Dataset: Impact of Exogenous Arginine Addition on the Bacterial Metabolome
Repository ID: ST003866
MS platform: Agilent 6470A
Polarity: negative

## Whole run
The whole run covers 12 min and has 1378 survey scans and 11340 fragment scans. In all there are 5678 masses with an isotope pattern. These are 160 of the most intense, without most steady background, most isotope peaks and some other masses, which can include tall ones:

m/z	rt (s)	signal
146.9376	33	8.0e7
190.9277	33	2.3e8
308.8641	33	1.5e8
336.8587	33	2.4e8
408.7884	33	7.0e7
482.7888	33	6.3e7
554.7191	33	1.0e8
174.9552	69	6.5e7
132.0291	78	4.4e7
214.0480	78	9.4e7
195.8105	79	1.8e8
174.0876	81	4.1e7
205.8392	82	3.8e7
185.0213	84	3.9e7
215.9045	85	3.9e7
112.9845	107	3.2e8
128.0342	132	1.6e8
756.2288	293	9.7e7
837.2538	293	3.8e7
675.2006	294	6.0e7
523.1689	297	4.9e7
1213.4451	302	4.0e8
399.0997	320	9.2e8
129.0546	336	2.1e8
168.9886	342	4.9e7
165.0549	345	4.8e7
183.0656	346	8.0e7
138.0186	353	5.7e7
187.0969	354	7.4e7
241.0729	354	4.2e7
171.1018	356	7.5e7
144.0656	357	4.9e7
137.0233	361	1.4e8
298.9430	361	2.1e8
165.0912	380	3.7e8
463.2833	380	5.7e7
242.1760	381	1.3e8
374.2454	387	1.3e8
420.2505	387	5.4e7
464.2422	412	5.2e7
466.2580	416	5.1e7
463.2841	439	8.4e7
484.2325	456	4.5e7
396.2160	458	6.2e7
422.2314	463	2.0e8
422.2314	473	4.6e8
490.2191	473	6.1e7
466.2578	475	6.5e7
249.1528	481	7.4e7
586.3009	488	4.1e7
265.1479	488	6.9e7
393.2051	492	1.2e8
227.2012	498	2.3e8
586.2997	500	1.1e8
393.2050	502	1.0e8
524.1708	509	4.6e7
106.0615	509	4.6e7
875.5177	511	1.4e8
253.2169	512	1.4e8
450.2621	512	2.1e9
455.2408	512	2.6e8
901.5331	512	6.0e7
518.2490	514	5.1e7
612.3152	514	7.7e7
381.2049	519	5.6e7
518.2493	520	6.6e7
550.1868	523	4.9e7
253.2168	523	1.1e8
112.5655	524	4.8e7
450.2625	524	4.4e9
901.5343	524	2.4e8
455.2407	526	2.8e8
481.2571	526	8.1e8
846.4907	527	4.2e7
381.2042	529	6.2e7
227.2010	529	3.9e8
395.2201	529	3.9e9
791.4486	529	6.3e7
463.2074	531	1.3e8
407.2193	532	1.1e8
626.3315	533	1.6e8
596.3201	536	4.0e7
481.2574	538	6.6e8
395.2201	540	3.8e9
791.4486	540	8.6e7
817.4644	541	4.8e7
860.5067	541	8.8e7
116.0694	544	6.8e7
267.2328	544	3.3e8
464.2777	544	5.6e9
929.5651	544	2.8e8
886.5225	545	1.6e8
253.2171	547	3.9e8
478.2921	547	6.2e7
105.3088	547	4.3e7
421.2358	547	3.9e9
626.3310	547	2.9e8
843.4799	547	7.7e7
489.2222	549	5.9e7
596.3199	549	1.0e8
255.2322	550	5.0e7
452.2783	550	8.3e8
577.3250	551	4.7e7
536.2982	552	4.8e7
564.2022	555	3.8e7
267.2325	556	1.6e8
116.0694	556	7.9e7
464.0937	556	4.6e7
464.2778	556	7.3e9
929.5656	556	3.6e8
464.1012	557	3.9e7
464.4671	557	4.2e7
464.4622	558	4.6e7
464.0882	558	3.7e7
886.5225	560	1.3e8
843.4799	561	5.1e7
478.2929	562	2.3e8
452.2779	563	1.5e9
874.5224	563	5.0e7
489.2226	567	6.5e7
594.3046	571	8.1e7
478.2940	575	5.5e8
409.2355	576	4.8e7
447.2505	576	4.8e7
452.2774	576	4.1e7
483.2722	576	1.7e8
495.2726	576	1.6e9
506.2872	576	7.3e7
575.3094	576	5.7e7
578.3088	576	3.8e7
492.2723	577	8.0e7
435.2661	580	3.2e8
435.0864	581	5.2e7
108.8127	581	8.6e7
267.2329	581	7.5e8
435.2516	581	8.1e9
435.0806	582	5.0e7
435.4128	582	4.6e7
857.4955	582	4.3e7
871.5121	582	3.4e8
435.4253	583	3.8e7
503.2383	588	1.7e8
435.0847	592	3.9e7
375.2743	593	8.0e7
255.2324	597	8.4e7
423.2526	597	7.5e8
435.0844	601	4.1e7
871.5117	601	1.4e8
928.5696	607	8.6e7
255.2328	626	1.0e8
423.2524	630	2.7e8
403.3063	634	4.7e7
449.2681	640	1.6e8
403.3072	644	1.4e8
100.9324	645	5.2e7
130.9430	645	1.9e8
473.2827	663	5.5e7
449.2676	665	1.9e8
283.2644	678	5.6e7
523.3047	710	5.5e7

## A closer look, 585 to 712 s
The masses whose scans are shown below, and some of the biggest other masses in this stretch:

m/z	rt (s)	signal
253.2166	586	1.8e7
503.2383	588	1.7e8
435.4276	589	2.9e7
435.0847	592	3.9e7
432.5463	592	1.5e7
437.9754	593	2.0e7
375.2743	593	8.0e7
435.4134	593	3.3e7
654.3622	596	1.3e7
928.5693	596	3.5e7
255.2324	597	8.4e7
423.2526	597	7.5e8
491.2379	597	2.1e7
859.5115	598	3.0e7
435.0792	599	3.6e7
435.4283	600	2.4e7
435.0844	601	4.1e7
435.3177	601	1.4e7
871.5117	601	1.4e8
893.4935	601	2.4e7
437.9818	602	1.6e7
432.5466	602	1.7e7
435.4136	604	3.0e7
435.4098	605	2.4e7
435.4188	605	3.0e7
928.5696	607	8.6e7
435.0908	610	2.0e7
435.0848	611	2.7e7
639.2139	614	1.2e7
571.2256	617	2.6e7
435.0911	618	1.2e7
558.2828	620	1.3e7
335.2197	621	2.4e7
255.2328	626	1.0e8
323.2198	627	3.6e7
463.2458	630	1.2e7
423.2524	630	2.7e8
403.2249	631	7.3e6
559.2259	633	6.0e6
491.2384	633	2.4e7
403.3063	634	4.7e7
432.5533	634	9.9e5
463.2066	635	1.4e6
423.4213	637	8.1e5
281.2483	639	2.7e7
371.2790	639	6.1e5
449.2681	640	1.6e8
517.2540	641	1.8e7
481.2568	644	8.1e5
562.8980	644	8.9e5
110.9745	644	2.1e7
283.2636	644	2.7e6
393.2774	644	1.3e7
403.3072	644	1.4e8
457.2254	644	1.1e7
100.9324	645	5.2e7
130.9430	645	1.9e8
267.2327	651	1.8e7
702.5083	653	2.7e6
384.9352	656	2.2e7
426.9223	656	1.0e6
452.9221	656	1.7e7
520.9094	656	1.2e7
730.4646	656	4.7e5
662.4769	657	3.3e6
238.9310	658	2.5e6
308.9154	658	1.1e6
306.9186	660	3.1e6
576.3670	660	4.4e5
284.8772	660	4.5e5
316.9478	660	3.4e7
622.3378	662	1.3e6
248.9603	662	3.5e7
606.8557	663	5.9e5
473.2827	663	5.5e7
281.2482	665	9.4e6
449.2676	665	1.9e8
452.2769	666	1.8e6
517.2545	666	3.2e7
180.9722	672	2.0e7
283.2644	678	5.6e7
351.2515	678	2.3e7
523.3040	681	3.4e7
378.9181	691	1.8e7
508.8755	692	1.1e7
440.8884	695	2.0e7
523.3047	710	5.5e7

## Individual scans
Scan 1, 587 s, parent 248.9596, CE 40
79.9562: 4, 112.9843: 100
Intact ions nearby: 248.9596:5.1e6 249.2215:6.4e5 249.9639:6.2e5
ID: Likely salt cluster ion: C4O4F6Na-.

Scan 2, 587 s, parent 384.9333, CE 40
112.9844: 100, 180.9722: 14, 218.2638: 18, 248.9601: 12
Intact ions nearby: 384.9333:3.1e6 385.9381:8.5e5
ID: Likely salt cluster ion: C6O6F9Na2-.

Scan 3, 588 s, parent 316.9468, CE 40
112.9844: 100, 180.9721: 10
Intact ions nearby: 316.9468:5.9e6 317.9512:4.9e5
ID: Likely salt cluster ion: C5HO6F6Na2-.

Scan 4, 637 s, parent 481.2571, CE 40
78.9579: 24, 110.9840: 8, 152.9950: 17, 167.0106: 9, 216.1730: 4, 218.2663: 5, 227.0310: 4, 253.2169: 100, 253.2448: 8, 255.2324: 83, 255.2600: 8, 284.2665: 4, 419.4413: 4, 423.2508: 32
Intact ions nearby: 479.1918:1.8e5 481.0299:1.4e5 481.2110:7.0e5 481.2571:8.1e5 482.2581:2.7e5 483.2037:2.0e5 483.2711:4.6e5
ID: Composition C22H42O9P-; not identified further. Class: Glycerophospholipids.
Fragment ions: 78.9579 = O3P-; 110.9840 = CH4O4P-; 152.9950 = C3H6O5P-; 167.0106 = C4H8O5P-; 227.0310 = C6H12O7P-; 253.2169 = C16H29O2-; 255.2324 = C16H31O2-; 423.2508 = C20H40O7P-

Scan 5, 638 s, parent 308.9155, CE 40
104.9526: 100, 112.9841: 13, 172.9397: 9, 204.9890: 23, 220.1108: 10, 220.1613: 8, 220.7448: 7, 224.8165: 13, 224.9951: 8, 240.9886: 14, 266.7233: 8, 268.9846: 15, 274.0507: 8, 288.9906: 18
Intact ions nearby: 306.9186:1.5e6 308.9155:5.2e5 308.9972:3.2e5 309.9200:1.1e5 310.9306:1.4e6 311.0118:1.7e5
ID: Likely inorganic or metal-containing ion.

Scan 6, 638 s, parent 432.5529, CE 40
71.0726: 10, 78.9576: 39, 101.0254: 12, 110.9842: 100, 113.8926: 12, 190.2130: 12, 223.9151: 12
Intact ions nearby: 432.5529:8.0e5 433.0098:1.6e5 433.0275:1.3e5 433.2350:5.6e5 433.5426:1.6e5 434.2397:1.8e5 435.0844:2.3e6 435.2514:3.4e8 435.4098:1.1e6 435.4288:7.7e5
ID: Likely inorganic or metal-containing ion. The spectrum may be mixed.

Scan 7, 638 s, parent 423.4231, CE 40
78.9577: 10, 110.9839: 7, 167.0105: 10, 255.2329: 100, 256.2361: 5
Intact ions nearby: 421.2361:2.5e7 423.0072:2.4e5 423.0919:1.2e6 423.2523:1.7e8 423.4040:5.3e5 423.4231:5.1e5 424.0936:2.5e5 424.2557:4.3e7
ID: Likely formula C28H56O2 ([M-H]-, ion C28H55O2-). Class: Fatty Acyls.
Fragment ions: 255.2329 = C16H31O2-

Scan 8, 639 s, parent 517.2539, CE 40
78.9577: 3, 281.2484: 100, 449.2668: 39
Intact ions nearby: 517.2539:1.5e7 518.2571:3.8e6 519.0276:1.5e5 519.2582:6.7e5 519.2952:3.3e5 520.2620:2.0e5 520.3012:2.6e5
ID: Likely formula C22H43O7P ([M-H+HCOONa]-, ion C23H43NaO9P-). Class: Glycerophospholipids. Another ion of the same compound would help confirm this.
Fragment ions: 281.2484 = C18H33O2-; 449.2668 = C22H42O7P-

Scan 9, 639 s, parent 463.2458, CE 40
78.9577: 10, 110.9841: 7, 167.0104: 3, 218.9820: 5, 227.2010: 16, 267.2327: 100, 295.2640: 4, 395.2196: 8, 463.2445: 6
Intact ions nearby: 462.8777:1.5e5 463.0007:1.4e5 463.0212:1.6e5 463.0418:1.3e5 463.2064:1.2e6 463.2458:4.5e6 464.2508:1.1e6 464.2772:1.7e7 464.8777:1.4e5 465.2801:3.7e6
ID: Tentatively the lipid PA 19:1 (C22H41O8P, [M-H]-).
Fragment ions: 78.9577 = O3P-; 110.9841 = CH4O4P-; 227.2010 = C14H27O2-; 267.2327 = C17H31O2-; 395.2196 = C18H36O7P-; 463.2445 = C22H40O8P- (precursor)

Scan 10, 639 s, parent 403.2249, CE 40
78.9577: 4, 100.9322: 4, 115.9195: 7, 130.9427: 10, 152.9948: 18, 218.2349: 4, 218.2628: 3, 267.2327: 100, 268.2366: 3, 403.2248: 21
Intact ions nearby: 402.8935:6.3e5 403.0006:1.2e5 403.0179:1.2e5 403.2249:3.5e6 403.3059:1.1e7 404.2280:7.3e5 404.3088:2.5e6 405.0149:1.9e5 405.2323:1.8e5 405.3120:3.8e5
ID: Tentative composition C20H36O6P-. Another ion of the same compound would help confirm this. The spectrum may be mixed.
Fragment ions: 152.9948 = C3H6O5P-; 267.2327 = C17H31O2-; 403.2248 = C20H36O6P- (precursor)

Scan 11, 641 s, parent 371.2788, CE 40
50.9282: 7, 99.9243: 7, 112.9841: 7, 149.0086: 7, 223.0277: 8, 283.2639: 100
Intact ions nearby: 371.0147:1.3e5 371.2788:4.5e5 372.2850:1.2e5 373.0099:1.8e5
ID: Tentative composition C21H39O5-.
Fragment ions: 283.2639 = C18H35O2-

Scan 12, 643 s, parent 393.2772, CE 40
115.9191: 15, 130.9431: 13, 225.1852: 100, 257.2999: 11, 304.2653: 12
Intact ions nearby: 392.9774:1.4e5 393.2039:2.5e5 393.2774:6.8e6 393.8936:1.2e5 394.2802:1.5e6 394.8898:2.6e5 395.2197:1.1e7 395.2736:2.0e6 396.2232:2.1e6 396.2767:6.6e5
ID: Candidate ion formulas, none certain: C19H41N2O4S-, score 0.18; C27H37O2-, score 0.10.

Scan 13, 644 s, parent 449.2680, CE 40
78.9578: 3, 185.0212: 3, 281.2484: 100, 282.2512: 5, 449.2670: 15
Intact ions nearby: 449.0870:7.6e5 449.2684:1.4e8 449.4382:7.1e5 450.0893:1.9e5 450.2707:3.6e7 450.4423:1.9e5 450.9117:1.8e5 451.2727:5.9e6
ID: Comes out with scan 8, and together they fit one molecule, C22H43O7P, as [M-H+HCOONa]- there and [M-H]- here. The ion is then C22H42O7P-.
Fragment ions: 281.2484 = C18H33O2-; 449.2670 = C22H42O7P- (precursor)
Candidates for C22H43O7P [M-H]-, with the chance of each: CCCCCCCCC=CCCCCCCCC(=O)OCC(O)COP(=O)(O)OC 47%; CCCCCCCCC=CCCCCCCCC(=O)OC(CO)COP(=O)(O)OC 17%; (2-methoxy-3-phosphonooxypropyl) (Z)-octadec-9-enoate, CCCCCCCCC=CCCCCCCCC(=O)OCC(COP(=O)(O)O)OC 4%; other 32%

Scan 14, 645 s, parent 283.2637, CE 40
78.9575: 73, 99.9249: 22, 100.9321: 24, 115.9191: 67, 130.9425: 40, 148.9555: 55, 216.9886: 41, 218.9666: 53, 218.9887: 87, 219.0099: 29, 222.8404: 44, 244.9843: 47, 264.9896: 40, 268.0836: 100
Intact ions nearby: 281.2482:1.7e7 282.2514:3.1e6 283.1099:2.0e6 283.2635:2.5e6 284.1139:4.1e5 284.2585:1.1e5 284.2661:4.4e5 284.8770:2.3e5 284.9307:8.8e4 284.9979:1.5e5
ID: Tentative composition C18H35O2-. Some main peaks are unassigned, so the spectrum may be mixed.

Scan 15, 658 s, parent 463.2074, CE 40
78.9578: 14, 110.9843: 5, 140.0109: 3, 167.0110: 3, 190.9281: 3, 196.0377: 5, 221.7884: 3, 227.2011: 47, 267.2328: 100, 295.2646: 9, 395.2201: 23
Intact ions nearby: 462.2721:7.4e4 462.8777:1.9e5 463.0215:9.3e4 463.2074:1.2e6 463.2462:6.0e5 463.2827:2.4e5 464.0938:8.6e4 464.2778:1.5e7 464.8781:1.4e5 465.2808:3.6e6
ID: Likely formula C18H37O7P ([M-H+HCOONa]-, ion C19H37NaO9P-). Another ion of the same compound would help confirm this.
Fragment ions: 78.9578 = O3P-; 227.2011 = C14H27O2-; 267.2328 = C17H31O2-; 395.2201 = C18H36O7P-

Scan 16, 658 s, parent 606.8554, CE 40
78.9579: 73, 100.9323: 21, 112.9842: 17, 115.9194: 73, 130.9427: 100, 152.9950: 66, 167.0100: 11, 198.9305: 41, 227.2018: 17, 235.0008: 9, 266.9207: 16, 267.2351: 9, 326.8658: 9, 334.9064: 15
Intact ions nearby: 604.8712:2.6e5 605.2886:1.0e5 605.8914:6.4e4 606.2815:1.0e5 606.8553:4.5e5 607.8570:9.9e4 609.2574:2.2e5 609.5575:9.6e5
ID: Likely inorganic or metal-containing ion.

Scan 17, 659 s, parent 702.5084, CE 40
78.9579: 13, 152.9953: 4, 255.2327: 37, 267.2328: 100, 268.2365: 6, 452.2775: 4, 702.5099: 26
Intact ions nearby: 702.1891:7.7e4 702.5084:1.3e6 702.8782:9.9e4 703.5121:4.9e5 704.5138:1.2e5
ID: phosphatidylethanolamine; PE 16:0_17:1; C38H74NO8P; [M-H]-.
Fragment ions: 78.9579 = O3P-; 152.9953 = C3H6O5P-; 255.2327 = C16H31O2-; 267.2328 = C17H31O2-; 452.2775 = C21H43NO7P-; 702.5099 = C38H73NO8P- (precursor)

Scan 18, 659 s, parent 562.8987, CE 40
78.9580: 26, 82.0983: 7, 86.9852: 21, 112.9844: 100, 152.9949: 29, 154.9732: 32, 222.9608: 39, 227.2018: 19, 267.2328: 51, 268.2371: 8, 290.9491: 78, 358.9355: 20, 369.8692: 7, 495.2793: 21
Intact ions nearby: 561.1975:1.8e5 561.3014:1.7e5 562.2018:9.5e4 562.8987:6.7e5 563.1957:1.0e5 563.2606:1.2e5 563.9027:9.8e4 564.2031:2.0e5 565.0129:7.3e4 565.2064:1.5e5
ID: Likely inorganic or metal-containing ion.

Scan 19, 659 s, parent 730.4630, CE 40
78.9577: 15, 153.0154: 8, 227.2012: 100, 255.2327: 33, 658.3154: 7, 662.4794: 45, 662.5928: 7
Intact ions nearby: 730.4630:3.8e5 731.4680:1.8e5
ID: Likely the lipid PE 30:0 (C35H70NO8P, [M-H+HCOONa]-). Another ion of the same compound would help confirm this.
Fragment ions: 78.9577 = O3P-; 153.0154 = C5H6NaO4-; 227.2012 = C14H27O2-; 255.2327 = C16H31O2-

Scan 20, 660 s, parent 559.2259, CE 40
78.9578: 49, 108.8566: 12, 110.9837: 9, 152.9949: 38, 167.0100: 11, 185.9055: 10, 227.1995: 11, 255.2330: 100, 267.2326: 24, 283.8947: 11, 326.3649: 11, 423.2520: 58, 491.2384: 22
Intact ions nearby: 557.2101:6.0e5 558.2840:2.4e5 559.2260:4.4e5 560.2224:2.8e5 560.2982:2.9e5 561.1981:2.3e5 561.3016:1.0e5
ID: Candidate ion formulas, none certain: C33H36O6P-, score 0.11.

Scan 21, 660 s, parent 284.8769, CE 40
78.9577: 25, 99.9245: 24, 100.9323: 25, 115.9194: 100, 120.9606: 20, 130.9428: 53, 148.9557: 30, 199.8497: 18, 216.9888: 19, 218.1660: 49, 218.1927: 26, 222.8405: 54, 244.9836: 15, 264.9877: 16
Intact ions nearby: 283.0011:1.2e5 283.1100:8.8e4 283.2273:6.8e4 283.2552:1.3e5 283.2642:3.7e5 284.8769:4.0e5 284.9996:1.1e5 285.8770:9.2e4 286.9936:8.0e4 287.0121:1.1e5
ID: Likely inorganic or metal-containing ion.

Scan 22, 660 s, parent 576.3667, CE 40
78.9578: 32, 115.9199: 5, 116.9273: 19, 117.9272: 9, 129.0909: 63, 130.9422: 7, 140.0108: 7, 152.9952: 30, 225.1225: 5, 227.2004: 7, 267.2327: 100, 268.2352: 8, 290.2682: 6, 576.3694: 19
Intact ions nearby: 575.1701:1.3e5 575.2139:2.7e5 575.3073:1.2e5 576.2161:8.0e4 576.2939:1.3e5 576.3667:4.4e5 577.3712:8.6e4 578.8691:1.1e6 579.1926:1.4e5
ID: Fragments are those of a phosphatidylethanolamine. Mass fits PE 7:0_17:1, C29H56NO8P, as [M-H]-.
Fragment ions: 78.9578 = O3P-; 129.0909 = C7H13O2-; 140.0108 = C2H7NO4P-; 152.9952 = C3H6O5P-; 227.2004 = C14H27O2-; 267.2327 = C17H31O2-; 290.2682 = C16H36NO3-; 576.3694 = C29H55NO8P- (precursor)

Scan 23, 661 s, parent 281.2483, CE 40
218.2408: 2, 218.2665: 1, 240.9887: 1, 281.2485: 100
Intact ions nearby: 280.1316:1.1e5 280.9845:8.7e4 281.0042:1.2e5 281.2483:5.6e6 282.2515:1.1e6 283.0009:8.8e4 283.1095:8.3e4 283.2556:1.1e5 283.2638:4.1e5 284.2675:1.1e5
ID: Composition C18H33O2-; not identified further. This scan alone may not settle the call.

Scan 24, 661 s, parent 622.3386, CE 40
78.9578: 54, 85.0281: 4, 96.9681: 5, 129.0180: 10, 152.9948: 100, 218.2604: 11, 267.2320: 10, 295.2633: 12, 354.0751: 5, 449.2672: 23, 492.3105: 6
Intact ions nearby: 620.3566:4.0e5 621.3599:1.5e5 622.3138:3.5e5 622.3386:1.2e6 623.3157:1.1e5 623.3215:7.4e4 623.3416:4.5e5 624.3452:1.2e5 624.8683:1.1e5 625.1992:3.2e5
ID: Likely formula C29H54NO11P ([M-H]-, ion C29H53NO11P-). Class: Glycerophospholipids.
Fragment ions: 78.9578 = O3P-; 85.0281 = C4H5O2-; 96.9681 = H2O4P-; 129.0180 = C5H5O4-; 152.9948 = C3H6O5P-; 267.2320 = C17H31O2-; 295.2633 = C19H35O2-; 449.2672 = C22H42O7P-

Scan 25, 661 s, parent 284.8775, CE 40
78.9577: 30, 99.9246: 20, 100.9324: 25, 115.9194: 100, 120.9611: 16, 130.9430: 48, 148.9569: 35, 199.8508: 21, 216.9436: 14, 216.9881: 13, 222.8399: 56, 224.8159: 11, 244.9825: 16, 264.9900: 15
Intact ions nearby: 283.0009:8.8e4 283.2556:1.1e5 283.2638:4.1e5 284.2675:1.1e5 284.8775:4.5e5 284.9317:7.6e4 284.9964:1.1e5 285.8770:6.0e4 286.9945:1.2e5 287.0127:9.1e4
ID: Likely inorganic or metal-containing ion.

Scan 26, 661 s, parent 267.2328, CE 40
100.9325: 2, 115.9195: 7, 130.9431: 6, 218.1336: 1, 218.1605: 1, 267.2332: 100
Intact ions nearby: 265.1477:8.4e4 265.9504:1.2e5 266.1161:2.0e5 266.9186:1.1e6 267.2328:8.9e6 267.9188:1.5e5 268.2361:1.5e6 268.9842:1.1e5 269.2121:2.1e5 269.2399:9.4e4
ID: Composition C17H31O2-; not identified further. Possibly formed in the source.

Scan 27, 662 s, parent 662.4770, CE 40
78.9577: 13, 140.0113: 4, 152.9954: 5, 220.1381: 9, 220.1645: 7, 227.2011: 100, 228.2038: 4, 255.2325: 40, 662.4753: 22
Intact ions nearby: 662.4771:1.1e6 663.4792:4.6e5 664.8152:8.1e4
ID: Elutes with scan 19, and together they fit one molecule, C35H70NO8P, as [M-H+HCOONa]- there and [M-H]- here. phosphatidylethanolamine; PE 14:0_16:0; C35H70NO8P; [M-H]-.
Fragment ions: 78.9577 = O3P-; 152.9954 = C3H6O5P-; 227.2011 = C14H27O2-; 255.2325 = C16H31O2-; 662.4753 = C35H69NO8P- (precursor)

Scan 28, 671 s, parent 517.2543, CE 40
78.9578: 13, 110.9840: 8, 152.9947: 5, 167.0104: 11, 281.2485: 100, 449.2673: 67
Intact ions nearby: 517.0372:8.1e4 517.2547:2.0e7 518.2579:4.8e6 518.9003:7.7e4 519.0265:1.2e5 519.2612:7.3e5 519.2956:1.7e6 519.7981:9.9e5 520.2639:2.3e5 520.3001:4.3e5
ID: Likely formula C22H43O7P ([M-H+HCOONa]-, ion C23H43NaO9P-). Class: Glycerophospholipids. Another ion of the same compound would help confirm this.
Fragment ions: 78.9578 = O3P-; 281.2485 = C18H33O2-; 449.2673 = C22H42O7P-

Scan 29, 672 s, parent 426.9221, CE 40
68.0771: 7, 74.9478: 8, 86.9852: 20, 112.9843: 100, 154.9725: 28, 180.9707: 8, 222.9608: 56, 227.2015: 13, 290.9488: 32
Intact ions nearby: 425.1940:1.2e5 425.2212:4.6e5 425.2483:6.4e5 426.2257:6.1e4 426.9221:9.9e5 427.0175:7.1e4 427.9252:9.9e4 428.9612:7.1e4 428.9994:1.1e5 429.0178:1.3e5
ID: Likely inorganic or metal-containing ion.

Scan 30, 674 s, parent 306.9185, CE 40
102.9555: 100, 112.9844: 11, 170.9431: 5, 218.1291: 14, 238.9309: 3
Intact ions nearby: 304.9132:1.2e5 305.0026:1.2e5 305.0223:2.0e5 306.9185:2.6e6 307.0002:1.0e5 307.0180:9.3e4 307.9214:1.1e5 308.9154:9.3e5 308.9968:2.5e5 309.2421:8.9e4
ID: Likely inorganic or metal-containing ion.

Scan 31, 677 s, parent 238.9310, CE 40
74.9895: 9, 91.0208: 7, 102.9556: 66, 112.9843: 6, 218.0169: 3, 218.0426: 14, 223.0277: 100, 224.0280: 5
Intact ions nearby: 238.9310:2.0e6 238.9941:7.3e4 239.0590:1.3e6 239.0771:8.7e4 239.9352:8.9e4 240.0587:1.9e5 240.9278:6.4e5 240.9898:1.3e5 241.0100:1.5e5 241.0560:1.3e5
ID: Likely salt cluster ion: C3H3O6ClNa3-. This scan alone may not settle the call.

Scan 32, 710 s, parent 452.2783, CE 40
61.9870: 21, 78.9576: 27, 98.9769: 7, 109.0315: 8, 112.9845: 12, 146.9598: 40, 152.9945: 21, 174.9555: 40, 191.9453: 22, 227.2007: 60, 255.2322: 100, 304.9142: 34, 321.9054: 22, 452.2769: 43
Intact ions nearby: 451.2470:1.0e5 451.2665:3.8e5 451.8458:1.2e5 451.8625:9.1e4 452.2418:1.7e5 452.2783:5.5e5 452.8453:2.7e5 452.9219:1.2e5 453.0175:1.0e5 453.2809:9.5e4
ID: Composition C21H43NO7P-; not identified further. Class: Glycerophospholipids.
Fragment ions: 78.9576 = O3P-; 152.9945 = C3H6O5P-; 227.2007 = C14H27O2-; 255.2322 = C16H31O2-; 452.2769 = C21H43NO7P- (precursor)

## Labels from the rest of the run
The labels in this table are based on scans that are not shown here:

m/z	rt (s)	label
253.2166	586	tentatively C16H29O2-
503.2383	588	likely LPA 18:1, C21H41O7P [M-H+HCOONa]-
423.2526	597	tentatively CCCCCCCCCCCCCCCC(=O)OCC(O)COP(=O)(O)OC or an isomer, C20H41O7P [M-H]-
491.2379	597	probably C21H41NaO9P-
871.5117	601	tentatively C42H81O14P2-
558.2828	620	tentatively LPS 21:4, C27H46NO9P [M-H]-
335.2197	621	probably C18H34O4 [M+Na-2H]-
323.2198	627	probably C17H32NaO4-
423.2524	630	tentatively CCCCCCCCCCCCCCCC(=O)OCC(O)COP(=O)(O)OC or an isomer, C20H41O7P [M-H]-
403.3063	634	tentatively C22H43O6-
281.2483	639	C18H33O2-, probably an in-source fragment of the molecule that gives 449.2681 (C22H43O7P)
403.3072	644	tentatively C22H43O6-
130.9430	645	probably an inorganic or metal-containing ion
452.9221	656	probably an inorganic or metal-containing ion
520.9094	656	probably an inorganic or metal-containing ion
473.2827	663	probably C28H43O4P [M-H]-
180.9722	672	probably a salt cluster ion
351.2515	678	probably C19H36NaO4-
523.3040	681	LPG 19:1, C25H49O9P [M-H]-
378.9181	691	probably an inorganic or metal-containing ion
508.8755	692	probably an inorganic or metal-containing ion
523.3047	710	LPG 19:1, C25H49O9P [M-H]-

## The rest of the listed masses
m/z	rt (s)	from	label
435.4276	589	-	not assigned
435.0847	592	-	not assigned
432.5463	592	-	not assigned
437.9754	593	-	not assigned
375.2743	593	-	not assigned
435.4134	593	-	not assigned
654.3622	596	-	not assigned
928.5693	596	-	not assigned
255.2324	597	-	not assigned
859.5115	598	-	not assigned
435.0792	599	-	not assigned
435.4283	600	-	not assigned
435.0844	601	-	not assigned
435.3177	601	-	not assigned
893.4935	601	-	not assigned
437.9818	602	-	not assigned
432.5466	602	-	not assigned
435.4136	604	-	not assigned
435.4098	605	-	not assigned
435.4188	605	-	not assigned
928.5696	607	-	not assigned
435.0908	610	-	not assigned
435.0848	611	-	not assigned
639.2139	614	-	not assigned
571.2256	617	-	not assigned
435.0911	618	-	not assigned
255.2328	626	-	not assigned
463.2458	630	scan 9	tentatively PA 19:1, C22H41O8P [M-H]-
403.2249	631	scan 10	tentatively C20H36O6P- (the spectrum may be mixed)
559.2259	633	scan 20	not assigned
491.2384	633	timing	probably [M-H+HCOONa]- of the molecule that gives 423.2524 (tentatively CCCCCCCCCCCCCCCC(=O)OCC(O)COP(=O)(O)OC or an isomer)
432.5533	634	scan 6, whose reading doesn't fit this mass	not assigned
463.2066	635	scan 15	probably C18H37O7P [M-H+HCOONa]-
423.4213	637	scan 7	probably C28H56O2 [M-H]-
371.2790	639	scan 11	tentatively C21H39O5-
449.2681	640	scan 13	probably C22H43O7P [M-H]-
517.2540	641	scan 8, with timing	probably [M-H+HCOONa]- of the molecule that gives 449.2681 (C22H43O7P)
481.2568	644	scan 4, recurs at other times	C22H42O9P- (perhaps background, or a peak's tail)
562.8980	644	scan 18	probably an inorganic or metal-containing ion
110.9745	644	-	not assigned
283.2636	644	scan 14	tentatively C18H35O2- (the spectrum may be mixed)
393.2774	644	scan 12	not assigned
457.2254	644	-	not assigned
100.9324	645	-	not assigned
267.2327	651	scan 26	probably C17H31O2-
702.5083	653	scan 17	PE 16:0_17:1, C38H74NO8P [M-H]-
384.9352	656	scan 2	probably a salt cluster ion
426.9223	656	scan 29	probably an inorganic or metal-containing ion
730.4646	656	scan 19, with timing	probably [M-H+HCOONa]- of the molecule that gives 662.4769 (PE 14:0_16:0)
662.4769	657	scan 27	PE 14:0_16:0, C35H70NO8P [M-H]-
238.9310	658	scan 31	probably a salt cluster ion
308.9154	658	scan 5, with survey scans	probably an isotope peak of 306.9186
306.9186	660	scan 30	probably an inorganic or metal-containing ion
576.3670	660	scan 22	PE 7:0_17:1, C29H56NO8P [M-H]-
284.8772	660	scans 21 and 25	probably an inorganic or metal-containing ion
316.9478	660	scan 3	probably a salt cluster ion
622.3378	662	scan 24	probably C29H54NO11P [M-H]-
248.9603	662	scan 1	probably a salt cluster ion
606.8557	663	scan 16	probably an inorganic or metal-containing ion
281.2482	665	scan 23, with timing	C18H33O2-, probably an in-source fragment of the molecule that gives 517.2545 (C22H43O7P)
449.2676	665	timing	probably [M-H]- of the molecule that gives 517.2545 (C22H43O7P)
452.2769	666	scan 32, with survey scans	probably an isotope peak of 449.2676, and not the ion that its scan alone suggests
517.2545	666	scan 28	probably C22H43O7P [M-H+HCOONa]-
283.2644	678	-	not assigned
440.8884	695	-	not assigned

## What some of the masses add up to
- At 630 s, 2 masses probably come from one molecule, tentatively CCCCCCCCCCCCCCCC(=O)OCC(O)COP(=O)(O)OC or an isomer (C20H41O7P): 423.2524 [M-H]- and 491.2384 [M-H+HCOONa]-.
- At 640 s, 3 masses probably come from one molecule, C22H43O7P: 449.2681 [M-H]-, 517.2540 [M-H+HCOONa]- and 281.2483 fragment.
- At 657 s, 2 masses probably come from one molecule, PE 14:0_16:0 (C35H70NO8P): 662.4769 [M-H]- and 730.4646 [M-H+HCOONa]-.
- At 666 s, 3 masses probably come from one molecule, C22H43O7P: 517.2545 [M-H+HCOONa]-, 449.2676 [M-H]- and 281.2482 fragment.